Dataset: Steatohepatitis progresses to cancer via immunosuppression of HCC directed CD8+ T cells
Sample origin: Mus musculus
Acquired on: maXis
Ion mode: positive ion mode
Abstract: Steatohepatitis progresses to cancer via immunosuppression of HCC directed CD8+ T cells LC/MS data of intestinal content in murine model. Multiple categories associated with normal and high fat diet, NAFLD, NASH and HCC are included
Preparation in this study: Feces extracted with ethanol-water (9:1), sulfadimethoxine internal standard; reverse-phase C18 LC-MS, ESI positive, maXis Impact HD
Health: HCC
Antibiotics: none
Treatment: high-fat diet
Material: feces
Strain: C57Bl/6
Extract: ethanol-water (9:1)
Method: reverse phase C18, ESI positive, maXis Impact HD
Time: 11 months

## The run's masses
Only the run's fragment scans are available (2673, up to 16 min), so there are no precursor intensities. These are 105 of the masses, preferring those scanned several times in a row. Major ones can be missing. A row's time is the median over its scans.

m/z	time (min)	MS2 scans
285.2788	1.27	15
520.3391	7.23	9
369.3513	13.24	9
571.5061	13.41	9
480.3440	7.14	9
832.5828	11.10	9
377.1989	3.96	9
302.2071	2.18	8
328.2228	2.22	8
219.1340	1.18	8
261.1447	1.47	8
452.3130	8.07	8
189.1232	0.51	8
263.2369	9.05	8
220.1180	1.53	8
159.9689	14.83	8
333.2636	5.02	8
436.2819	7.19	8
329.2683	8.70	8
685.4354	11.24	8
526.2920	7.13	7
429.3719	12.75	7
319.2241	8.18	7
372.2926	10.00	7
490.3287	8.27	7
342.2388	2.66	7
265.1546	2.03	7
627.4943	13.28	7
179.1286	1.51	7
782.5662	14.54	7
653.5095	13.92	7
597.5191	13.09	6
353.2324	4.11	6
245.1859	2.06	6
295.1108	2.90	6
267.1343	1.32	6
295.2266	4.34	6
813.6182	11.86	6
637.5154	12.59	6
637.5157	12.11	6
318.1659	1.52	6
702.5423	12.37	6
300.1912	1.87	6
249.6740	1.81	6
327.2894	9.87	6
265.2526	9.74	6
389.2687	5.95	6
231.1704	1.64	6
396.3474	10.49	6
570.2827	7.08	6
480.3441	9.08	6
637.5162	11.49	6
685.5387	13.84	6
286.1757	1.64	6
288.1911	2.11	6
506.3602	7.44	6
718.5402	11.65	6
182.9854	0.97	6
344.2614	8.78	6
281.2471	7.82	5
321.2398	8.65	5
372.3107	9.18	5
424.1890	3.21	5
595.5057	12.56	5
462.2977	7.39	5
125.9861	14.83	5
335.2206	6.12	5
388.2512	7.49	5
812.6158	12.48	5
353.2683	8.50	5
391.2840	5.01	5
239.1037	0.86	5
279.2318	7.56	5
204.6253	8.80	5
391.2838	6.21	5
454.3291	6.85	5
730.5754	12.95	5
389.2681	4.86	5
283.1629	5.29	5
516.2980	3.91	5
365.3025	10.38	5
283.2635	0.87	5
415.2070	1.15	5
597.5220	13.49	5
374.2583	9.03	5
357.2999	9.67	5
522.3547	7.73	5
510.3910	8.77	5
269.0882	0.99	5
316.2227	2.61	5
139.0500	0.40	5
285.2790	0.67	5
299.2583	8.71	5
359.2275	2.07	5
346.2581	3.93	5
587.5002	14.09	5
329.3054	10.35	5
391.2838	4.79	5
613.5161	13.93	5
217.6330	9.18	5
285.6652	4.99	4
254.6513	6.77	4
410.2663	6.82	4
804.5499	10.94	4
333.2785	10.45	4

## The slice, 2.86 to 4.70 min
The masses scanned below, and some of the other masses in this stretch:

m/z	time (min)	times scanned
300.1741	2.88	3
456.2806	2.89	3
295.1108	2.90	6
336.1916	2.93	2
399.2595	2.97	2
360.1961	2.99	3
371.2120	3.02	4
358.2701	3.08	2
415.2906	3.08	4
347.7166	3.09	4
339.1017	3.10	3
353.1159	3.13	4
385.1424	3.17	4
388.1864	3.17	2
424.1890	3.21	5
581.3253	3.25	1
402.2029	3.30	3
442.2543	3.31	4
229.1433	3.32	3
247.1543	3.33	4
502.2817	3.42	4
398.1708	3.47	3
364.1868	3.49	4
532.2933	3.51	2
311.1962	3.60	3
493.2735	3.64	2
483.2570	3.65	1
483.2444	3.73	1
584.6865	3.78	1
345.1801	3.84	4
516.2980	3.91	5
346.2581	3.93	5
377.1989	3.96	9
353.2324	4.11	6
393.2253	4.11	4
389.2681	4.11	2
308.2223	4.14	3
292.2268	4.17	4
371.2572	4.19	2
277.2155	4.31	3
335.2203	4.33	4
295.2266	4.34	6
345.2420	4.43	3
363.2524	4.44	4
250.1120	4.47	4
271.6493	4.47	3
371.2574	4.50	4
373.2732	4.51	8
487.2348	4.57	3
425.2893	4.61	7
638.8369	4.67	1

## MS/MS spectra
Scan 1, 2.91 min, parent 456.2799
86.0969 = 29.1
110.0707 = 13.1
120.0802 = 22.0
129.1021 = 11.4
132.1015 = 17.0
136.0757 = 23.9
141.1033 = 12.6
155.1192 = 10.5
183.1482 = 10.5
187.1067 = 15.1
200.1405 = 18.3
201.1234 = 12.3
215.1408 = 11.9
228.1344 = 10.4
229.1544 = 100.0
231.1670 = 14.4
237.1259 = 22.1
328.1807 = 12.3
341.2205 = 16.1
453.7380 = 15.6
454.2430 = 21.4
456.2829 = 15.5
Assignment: Likely formula C21H37N5O6 ([M+H]+, ion C21H38N5O6+).
Peaks: 86.0969 C5H12N+; 110.0707 C5H8N3+; 120.0802 C8H10N+; 129.1021 C6H13N2O+; 132.1015 C6H14NO2+; 136.0757 C8H10NO+; 183.1482 C10H19N2O+; 187.1067 C8H15N2O3+; 201.1234 C9H17N2O3+; 215.1408 C13H17N3+•; 228.1344 C10H18N3O3+; 229.1544 C11H21N2O3+; 237.1259 C15H15N3+•; 456.2829 C21H38N5O6+ precursor

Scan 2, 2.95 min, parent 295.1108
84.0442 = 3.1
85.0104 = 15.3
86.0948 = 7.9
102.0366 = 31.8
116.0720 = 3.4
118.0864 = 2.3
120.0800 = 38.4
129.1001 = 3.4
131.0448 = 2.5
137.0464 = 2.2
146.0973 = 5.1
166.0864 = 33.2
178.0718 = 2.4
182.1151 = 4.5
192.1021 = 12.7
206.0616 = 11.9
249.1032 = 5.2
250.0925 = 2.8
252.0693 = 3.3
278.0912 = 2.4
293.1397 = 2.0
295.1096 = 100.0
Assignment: Likely formula C14H18N2O3S ([M+H]+, ion C14H19N2O3S+).
Peaks: 84.0442 C4H6NO+; 85.0104 C4H5S+; 102.0366 C4H8NS+; 118.0864 C5H12NO2+; 120.0800 C8H10N+; 131.0448 C4H7N2O3+; 166.0864 C9H12NO2+; 192.1021 C11H14NO2+; 252.0693 C12H14NO3S+ loss of C2H5N; 295.1096 C14H19N2O3S+ precursor
Ranked candidates for C14H18N2O3S [M+H]+: 0.20 CC1NC(C(=O)NC(Cc2ccccc2)C(=O)O)CS1; 0.80 other

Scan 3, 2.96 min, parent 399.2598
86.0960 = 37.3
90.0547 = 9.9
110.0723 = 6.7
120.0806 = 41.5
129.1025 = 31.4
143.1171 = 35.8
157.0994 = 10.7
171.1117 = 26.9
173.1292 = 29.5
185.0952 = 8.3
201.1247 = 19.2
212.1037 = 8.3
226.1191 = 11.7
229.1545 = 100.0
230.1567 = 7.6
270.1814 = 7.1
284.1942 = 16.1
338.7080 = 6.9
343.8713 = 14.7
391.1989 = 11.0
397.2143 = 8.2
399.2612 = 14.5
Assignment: Likely formula C19H34N4O5 ([M+H]+, ion C19H35N4O5+).
Peaks: 86.0960 C5H12N+; 90.0547 C3H8NO2+; 120.0806 C8H10N+; 129.1025 C6H13N2O+; 143.1171 C7H15N2O+; 171.1117 C8H15N2O2+; 173.1292 C8H17N2O2+; 185.0952 C13H13O+; 226.1191 C10H16N3O3+; 229.1545 C11H21N2O3+; 270.1814 C13H24N3O3+; 399.2612 C19H35N4O5+ precursor

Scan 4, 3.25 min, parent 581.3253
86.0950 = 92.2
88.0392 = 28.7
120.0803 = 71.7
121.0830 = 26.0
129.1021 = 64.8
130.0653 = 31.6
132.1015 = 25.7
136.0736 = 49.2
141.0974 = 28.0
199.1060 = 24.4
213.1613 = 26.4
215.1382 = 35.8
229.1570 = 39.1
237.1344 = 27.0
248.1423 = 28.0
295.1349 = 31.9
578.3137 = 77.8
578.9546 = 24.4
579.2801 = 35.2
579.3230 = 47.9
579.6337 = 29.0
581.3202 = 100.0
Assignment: Low-mass fragments fit 132.1015 C6H14NO2+, 130.0653 C9H8N+, 129.1021 C6H13N2O+, 120.0803 C8H10N+, 88.0392 C3H6NO2+. Possible markers: 130.0653 (indole methylene), 120.0803 (phenylalanine immonium). No formula scored well. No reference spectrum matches.

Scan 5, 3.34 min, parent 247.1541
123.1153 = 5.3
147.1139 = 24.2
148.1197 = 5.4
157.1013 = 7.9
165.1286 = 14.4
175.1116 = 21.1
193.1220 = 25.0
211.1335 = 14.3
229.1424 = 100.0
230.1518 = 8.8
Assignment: Likely formula C12H22O5 ([M+H]+, ion C12H23O5+).
Peaks: 157.1013 C12H13+; 175.1116 C12H15O+; 193.1220 C12H17O2+ loss of 3 H2O; 211.1335 C12H19O3+ loss of 2 H2O; 229.1424 C12H21O4+ loss of H2O

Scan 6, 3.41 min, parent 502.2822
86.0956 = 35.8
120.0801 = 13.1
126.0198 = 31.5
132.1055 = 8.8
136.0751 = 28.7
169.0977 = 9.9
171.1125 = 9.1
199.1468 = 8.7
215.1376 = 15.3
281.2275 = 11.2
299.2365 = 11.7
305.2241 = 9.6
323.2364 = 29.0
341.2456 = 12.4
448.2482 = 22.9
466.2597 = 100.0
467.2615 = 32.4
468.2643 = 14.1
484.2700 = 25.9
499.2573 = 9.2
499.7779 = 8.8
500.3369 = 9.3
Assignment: Likely formula C25H43NO7S ([M+H]+, ion C25H44NO7S+).
Peaks: 86.0956 C5H12N+; 120.0801 C8H10N+; 136.0751 C8H10NO+; 299.2365 C21H31O+; 323.2364 C23H31O+; 466.2597 C25H40NO5S+ loss of 2 H2O
Ranked candidates for C25H43NO7S [M+H]+: 0.14 CC(CC(=O)NCCS(=O)(=O)O)C1CCC2C3C(O)C(O)C4CC(O)CCC4(C)C3CCC12C (in silico); 0.06 CC(CC(=O)NCCS(=O)(=O)O)C1CCC2C3C(O)CC4CC(O)CCC4(C)C3CC(O)C12C; 0.80 other

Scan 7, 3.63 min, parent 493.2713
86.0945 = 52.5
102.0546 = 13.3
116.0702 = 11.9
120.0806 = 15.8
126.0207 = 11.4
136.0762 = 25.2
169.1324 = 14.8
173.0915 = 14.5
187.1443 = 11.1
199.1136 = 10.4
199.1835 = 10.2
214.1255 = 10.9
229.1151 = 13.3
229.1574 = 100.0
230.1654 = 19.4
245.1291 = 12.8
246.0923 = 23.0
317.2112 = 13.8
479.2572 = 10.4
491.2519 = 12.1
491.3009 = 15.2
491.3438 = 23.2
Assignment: Low-mass fragments fit 173.0915 C7H13N2O3+, 120.0806 C8H10N+, 116.0702 C5H10NO2+, 102.0546 C4H8NO2+. Possible markers: 120.0806 (phenylalanine immonium). No formula scored well. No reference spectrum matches.

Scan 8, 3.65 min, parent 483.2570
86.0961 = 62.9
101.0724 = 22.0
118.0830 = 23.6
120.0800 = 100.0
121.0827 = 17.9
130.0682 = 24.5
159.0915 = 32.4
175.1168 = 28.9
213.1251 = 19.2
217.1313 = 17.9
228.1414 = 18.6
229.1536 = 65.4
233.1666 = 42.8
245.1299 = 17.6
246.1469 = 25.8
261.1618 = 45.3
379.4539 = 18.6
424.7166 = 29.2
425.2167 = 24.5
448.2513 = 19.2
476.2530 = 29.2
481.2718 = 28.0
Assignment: Low-mass fragments fit 159.0915 C10H11N2+, 120.0800 C8H10N+, 86.0961 C5H12N+. Possible markers: 159.0915 (tryptophan immonium), 120.0800 (phenylalanine immonium), 86.0961 (leucine or isoleucine immonium). No formula scored well. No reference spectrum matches.

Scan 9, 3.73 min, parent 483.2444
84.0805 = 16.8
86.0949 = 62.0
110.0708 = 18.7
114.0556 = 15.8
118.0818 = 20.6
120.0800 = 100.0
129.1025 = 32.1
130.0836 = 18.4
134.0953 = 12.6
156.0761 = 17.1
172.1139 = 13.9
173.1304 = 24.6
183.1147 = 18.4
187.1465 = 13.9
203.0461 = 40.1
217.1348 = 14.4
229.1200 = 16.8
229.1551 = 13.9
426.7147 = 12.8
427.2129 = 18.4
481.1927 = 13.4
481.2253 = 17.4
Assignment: Low-mass fragments fit 156.0761 C6H10N3O2+, 129.1025 C6H13N2O+, 120.0800 C8H10N+, 110.0708 C5H8N3+, 84.0805 C5H10N+. Possible markers: 120.0800 (phenylalanine immonium), 110.0708 (histidine immonium), 84.0805 (lysine or pipecolate immonium). No formula scored well. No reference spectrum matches.

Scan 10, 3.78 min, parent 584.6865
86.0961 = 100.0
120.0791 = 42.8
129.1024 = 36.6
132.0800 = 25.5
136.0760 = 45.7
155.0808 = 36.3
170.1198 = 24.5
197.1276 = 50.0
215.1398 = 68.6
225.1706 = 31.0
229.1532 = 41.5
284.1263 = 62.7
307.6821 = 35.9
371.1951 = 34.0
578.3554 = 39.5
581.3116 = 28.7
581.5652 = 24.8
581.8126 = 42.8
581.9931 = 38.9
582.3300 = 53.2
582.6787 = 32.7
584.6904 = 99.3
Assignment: Low-mass fragments fit 136.0760 C8H10NO+, 132.0800 C9H10N+, 129.1024 C6H13N2O+, 86.0961 C5H12N+. Possible markers: 136.0760 (tyrosine immonium), 86.0961 (leucine or isoleucine immonium). No formula scored well. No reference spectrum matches.

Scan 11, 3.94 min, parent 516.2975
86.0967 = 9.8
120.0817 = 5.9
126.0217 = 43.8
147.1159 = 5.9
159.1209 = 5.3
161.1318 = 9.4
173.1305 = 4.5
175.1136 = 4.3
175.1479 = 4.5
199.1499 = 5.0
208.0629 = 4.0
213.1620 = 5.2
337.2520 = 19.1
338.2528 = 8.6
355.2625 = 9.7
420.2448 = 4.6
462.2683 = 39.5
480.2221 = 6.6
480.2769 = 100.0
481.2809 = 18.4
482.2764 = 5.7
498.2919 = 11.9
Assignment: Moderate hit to taurohyocholic acid, CC(CCC(=O)NCCS(=O)(=O)O)C1CCC2C3C(O)C(O)C4CC(O)CCC4(C)C3CCC12C; C26H45NO7S as [M+H]+. The formula is firmer than the structure. Alternative with the same formula: Taurocholic acid (CC(CCC(=O)NCCS(=O)(=O)O)C1CCC2C3C(O)CC4CC(O)CCC4(C)C3CC(O)C12C).
Peaks: 126.0217 C2H8NO3S+; 147.1159 C11H15+; 159.1209 C9H19S+; 161.1318 C12H17+; 175.1479 C13H19+; 208.0629 C7H14NO4S+; 337.2520 C24H33O+; 355.2625 C24H35O2+; 462.2683 C26H40NO4S+ loss of 3 H2O; 480.2769 C26H42NO5S+ loss of 2 H2O

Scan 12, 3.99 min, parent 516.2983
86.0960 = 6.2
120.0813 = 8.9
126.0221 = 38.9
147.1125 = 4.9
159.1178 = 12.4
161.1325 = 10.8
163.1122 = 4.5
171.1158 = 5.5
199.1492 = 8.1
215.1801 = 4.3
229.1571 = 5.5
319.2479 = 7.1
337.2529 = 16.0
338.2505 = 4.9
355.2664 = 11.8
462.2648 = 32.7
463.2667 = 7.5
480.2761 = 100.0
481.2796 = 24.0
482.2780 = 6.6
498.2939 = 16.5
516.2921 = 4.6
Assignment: C26H45NO7S, [M+H]+: taurohyocholic acid or an isomer (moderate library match). CC(CCC(=O)NCCS(=O)(=O)O)C1CCC2C3C(O)C(O)C4CC(O)CCC4(C)C3CCC12C Ambiguous: Taurocholic acid (CC(CCC(=O)NCCS(=O)(=O)O)C1CCC2C3C(O)CC4CC(O)CCC4(C)C3CC(O)C12C) fits too.
Peaks: 126.0221 C2H8NO3S+; 337.2529 C24H33O+; 338.2505 C20H36NOS+; 355.2664 C21H39O2S+; 480.2761 C26H42NO5S+ loss of 2 H2O

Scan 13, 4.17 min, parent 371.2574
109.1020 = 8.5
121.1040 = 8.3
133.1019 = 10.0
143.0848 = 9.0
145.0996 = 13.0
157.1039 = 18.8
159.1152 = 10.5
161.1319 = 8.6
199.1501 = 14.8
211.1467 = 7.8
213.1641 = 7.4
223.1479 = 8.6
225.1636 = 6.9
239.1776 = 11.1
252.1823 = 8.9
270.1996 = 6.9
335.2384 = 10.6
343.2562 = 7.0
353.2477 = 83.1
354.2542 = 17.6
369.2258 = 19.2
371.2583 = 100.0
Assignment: Composition C24H35O3+; not identified further.
Peaks: 109.1020 C8H13+; 133.1019 C10H13+; 143.0848 C11H11+; 161.1319 C12H17+; 213.1641 C16H21+; 223.1479 C17H19+; 225.1636 C17H21+; 353.2477 C24H33O2+ loss of H2O; 354.2542 C24H34O2+•; 371.2583 C24H35O3+ precursor

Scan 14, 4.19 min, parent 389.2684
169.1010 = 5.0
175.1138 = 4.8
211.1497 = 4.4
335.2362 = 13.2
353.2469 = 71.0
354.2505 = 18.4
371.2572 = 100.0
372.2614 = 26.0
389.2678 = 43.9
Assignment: Composition C24H37O4+; not identified further.
Peaks: 169.1010 C13H13+; 335.2362 C24H31O+ loss of 3 H2O; 353.2469 C24H33O2+ loss of 2 H2O; 371.2572 C24H35O3+ loss of H2O; 389.2678 C24H37O4+ precursor
Ranked candidates: 0.04 3beta-Hydroxy-11-oxo-5beta-chol-8-en-24-oic Acid, CC(CCC(=O)O)C1CCC2C3=C(C(=O)CC21C)C1(C)CCC(O)CC1CC3 as [M+H]+; 0.04 3,12-Diketocholanic acid, CC(CCC(=O)O)C1CCC2C3CCC4CC(=O)CCC4(C)C3CC(=O)C12C as [M+H]+; 0.03 3beta,7alpha,12alpha-Trihydroxychol-5-en-24-oic Acid, CC(CCC(=O)O)C1CCC2C3C(O)C=C4CC(O)CCC4(C)C3CC(O)C12C as [M+H-H2O]+; 0.89 other

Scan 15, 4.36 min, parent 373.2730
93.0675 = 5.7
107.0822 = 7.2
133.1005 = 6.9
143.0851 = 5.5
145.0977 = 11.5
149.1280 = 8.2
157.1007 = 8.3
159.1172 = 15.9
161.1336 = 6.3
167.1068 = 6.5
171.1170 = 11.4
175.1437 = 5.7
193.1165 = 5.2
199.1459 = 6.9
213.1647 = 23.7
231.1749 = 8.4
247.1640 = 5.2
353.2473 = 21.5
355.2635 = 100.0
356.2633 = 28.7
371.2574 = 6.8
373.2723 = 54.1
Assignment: Composition C24H37O3+; not identified further.
Peaks: 133.1005 C10H13+; 143.0851 C11H11+; 157.1007 C12H13+; 159.1172 C12H15+; 167.1068 C10H15O2+; 171.1170 C13H15+; 231.1749 C16H23O+; 355.2635 C24H35O2+ loss of H2O; 373.2723 C24H37O3+ precursor

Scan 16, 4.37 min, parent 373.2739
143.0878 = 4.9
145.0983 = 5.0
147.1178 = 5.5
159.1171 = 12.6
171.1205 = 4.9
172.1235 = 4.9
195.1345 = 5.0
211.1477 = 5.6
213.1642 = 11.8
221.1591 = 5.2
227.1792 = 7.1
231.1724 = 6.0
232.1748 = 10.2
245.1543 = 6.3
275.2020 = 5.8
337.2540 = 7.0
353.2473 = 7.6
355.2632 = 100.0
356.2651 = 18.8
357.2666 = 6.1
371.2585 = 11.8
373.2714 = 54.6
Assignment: Composition C24H37O3+; not identified further.
Peaks: 159.1171 C12H15+; 211.1477 C16H19+; 213.1642 C16H21+; 227.1792 C17H23+; 245.1543 C16H21O2+; 355.2632 C24H35O2+ loss of H2O; 373.2714 C24H37O3+ precursor

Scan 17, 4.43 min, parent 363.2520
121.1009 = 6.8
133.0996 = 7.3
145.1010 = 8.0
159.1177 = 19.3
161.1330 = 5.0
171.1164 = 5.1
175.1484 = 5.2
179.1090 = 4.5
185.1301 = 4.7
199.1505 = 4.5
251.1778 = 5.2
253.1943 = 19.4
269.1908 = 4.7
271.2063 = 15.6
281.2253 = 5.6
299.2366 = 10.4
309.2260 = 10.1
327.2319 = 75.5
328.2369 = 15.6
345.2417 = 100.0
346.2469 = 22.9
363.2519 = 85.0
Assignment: Likely formula C22H34O4 ([M+H]+, ion C22H35O4+).
Peaks: 121.1009 C9H13+; 145.1010 C11H13+; 161.1330 C12H17+; 171.1164 C13H15+; 175.1484 C13H19+; 253.1943 C19H25+; 269.1908 C19H25O+; 271.2063 C19H27O+ loss of C3H8O3; 281.2253 C21H29+; 299.2366 C21H31O+ loss of CH2O2 + H2O; 327.2319 C22H31O2+ loss of 2 H2O; 345.2417 C22H33O3+ loss of H2O; 363.2519 C22H35O4+ precursor
Ranked candidates: 0.07 CC1C(=O)OC2CC3C4CCC5CC(O)C(O)CC5(C)C4CCC3(C)C21 as [M+H]+; 0.07 Dinorhyocholic acid, CC(C(=O)O)C1CCC2C3C(O)C(O)C4CC(O)CCC4(C)C3CCC12C as [M+H-H2O]+; 0.86 other

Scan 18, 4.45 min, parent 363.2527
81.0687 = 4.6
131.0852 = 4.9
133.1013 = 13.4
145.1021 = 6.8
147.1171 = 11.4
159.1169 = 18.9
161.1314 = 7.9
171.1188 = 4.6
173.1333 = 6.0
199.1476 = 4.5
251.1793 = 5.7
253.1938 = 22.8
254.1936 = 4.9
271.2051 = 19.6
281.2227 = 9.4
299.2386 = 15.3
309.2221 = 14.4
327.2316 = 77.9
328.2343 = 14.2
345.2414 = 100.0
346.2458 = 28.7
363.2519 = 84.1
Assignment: Likely formula C22H34O4 ([M+H]+, ion C22H35O4+).
Peaks: 131.0852 C10H11+; 133.1013 C10H13+; 147.1171 C11H15+; 159.1169 C12H15+; 161.1314 C12H17+; 199.1476 C15H19+; 251.1793 C19H23+; 253.1938 C19H25+; 271.2051 C19H27O+ loss of C3H8O3; 309.2221 C22H29O+ loss of 3 H2O; 327.2316 C22H31O2+ loss of 2 H2O; 345.2414 C22H33O3+ loss of H2O; 363.2519 C22H35O4+ precursor
Ranked candidates: 0.07 CC1C(=O)OC2CC3C4CCC5CC(O)C(O)CC5(C)C4CCC3(C)C21 as [M+H]+; 0.07 Dinorhyocholic acid, CC(C(=O)O)C1CCC2C3C(O)C(O)C4CC(O)CCC4(C)C3CCC12C as [M+H-H2O]+; 0.86 other

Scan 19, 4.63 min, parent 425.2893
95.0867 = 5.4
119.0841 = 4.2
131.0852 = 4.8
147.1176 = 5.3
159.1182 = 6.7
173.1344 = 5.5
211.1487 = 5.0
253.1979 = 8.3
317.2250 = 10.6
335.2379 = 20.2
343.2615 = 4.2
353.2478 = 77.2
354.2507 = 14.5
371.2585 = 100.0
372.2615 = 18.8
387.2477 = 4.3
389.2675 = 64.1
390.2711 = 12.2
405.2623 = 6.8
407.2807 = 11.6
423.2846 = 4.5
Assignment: Likely formula C24H40O6 ([M+H]+, ion C24H41O6+).
Peaks: 131.0852 C10H11+; 147.1176 C11H15+; 211.1487 C16H19+; 335.2379 C24H31O+; 343.2615 C23H35O2+; 353.2478 C24H33O2+; 371.2585 C24H35O3+ loss of 3 H2O; 389.2675 C24H37O4+ loss of 2 H2O

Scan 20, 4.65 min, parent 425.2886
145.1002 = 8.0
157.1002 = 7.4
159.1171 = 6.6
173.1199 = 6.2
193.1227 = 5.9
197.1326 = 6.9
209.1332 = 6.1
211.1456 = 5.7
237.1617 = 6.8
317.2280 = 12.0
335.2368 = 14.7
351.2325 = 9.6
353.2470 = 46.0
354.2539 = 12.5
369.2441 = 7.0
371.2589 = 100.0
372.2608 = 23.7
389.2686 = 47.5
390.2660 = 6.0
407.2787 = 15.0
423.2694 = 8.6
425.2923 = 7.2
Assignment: Likely formula C24H40O6 ([M+H]+, ion C24H41O6+). Class: Steroids and steroid derivatives.
Peaks: 145.1002 C11H13+; 157.1002 C12H13+; 159.1171 C12H15+; 193.1227 C12H17O2+; 197.1326 C15H17+; 209.1332 C16H17+; 335.2368 C24H31O+; 353.2470 C24H33O2+; 354.2539 C24H34O2+•; 371.2589 C24H35O3+ loss of 3 H2O; 389.2686 C24H37O4+ loss of 2 H2O; 407.2787 C24H39O5+ loss of H2O; 425.2923 C24H41O6+ precursor

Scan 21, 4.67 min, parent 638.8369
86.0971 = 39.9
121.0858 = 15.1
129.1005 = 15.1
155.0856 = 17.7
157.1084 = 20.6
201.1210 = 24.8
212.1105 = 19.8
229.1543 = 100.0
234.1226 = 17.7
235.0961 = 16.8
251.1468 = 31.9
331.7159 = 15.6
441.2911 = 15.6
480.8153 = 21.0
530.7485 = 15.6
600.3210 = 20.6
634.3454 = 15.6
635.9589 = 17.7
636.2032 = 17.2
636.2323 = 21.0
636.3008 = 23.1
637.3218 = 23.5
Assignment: Low-mass fragments fit 157.1084 C6H13N4O+, 155.0856 C12H11+, 121.0858 C5H13O3+. No formula scored well. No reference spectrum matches.

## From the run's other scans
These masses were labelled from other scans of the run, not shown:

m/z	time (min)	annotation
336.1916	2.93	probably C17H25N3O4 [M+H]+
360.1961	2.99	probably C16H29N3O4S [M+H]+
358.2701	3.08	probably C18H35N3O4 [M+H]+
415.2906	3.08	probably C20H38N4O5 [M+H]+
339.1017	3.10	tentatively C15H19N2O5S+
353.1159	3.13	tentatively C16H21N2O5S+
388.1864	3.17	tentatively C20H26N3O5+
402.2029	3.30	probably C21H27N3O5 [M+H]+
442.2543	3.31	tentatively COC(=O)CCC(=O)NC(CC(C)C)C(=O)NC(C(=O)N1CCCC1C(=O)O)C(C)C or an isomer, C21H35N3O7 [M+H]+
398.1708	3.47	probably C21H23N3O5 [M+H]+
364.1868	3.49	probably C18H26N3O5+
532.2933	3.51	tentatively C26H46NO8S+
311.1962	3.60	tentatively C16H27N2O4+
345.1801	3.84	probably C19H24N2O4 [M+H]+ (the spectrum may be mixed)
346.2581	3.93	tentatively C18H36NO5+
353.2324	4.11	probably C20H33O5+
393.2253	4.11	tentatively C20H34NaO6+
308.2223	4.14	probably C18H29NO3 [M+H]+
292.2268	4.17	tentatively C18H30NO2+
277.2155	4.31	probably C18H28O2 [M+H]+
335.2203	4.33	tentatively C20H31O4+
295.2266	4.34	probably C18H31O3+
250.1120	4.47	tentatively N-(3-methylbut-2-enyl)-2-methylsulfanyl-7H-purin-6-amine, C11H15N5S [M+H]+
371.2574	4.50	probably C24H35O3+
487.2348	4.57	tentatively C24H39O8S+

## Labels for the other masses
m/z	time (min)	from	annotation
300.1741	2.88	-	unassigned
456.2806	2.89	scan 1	probably C21H37N5O6 [M+H]+
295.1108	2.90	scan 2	probably C14H18N2O3S [M+H]+
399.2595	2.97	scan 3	probably C19H34N4O5 [M+H]+
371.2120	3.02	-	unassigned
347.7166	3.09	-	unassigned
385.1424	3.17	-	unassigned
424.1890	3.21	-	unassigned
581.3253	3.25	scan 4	unassigned
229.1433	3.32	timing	probably [M+H-H2O]+ of the molecule that gives 247.1543 (C12H22O5)
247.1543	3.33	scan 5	probably C12H22O5 [M+H]+
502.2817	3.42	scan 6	probably C25H43NO7S [M+H]+
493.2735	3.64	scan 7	unassigned
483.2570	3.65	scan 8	unassigned
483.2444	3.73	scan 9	unassigned
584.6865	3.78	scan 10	unassigned
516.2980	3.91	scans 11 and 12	tentatively taurohyocholic acid or an isomer, C26H45NO7S [M+H]+
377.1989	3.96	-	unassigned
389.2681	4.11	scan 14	C24H37O4+
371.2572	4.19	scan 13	C24H35O3+
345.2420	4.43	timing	probably [M+H-H2O]+ of the molecule that gives 363.2524 (C22H34O4)
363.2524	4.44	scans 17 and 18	probably C22H34O4 [M+H]+
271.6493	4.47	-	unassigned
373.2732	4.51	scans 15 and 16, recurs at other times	C24H37O3+ (perhaps background, or a peak's tail)
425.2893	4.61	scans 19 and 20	probably C24H40O6 [M+H]+
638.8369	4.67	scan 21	unassigned

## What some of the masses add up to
- At 3.33 min, 2 masses probably come from one molecule, C12H22O5: 247.1543 [M+H]+ and 229.1433 [M+H-H2O]+.
- At 4.44 min, 2 masses probably come from one molecule, C22H34O4: 363.2524 [M+H]+ and 345.2420 [M+H-H2O]+.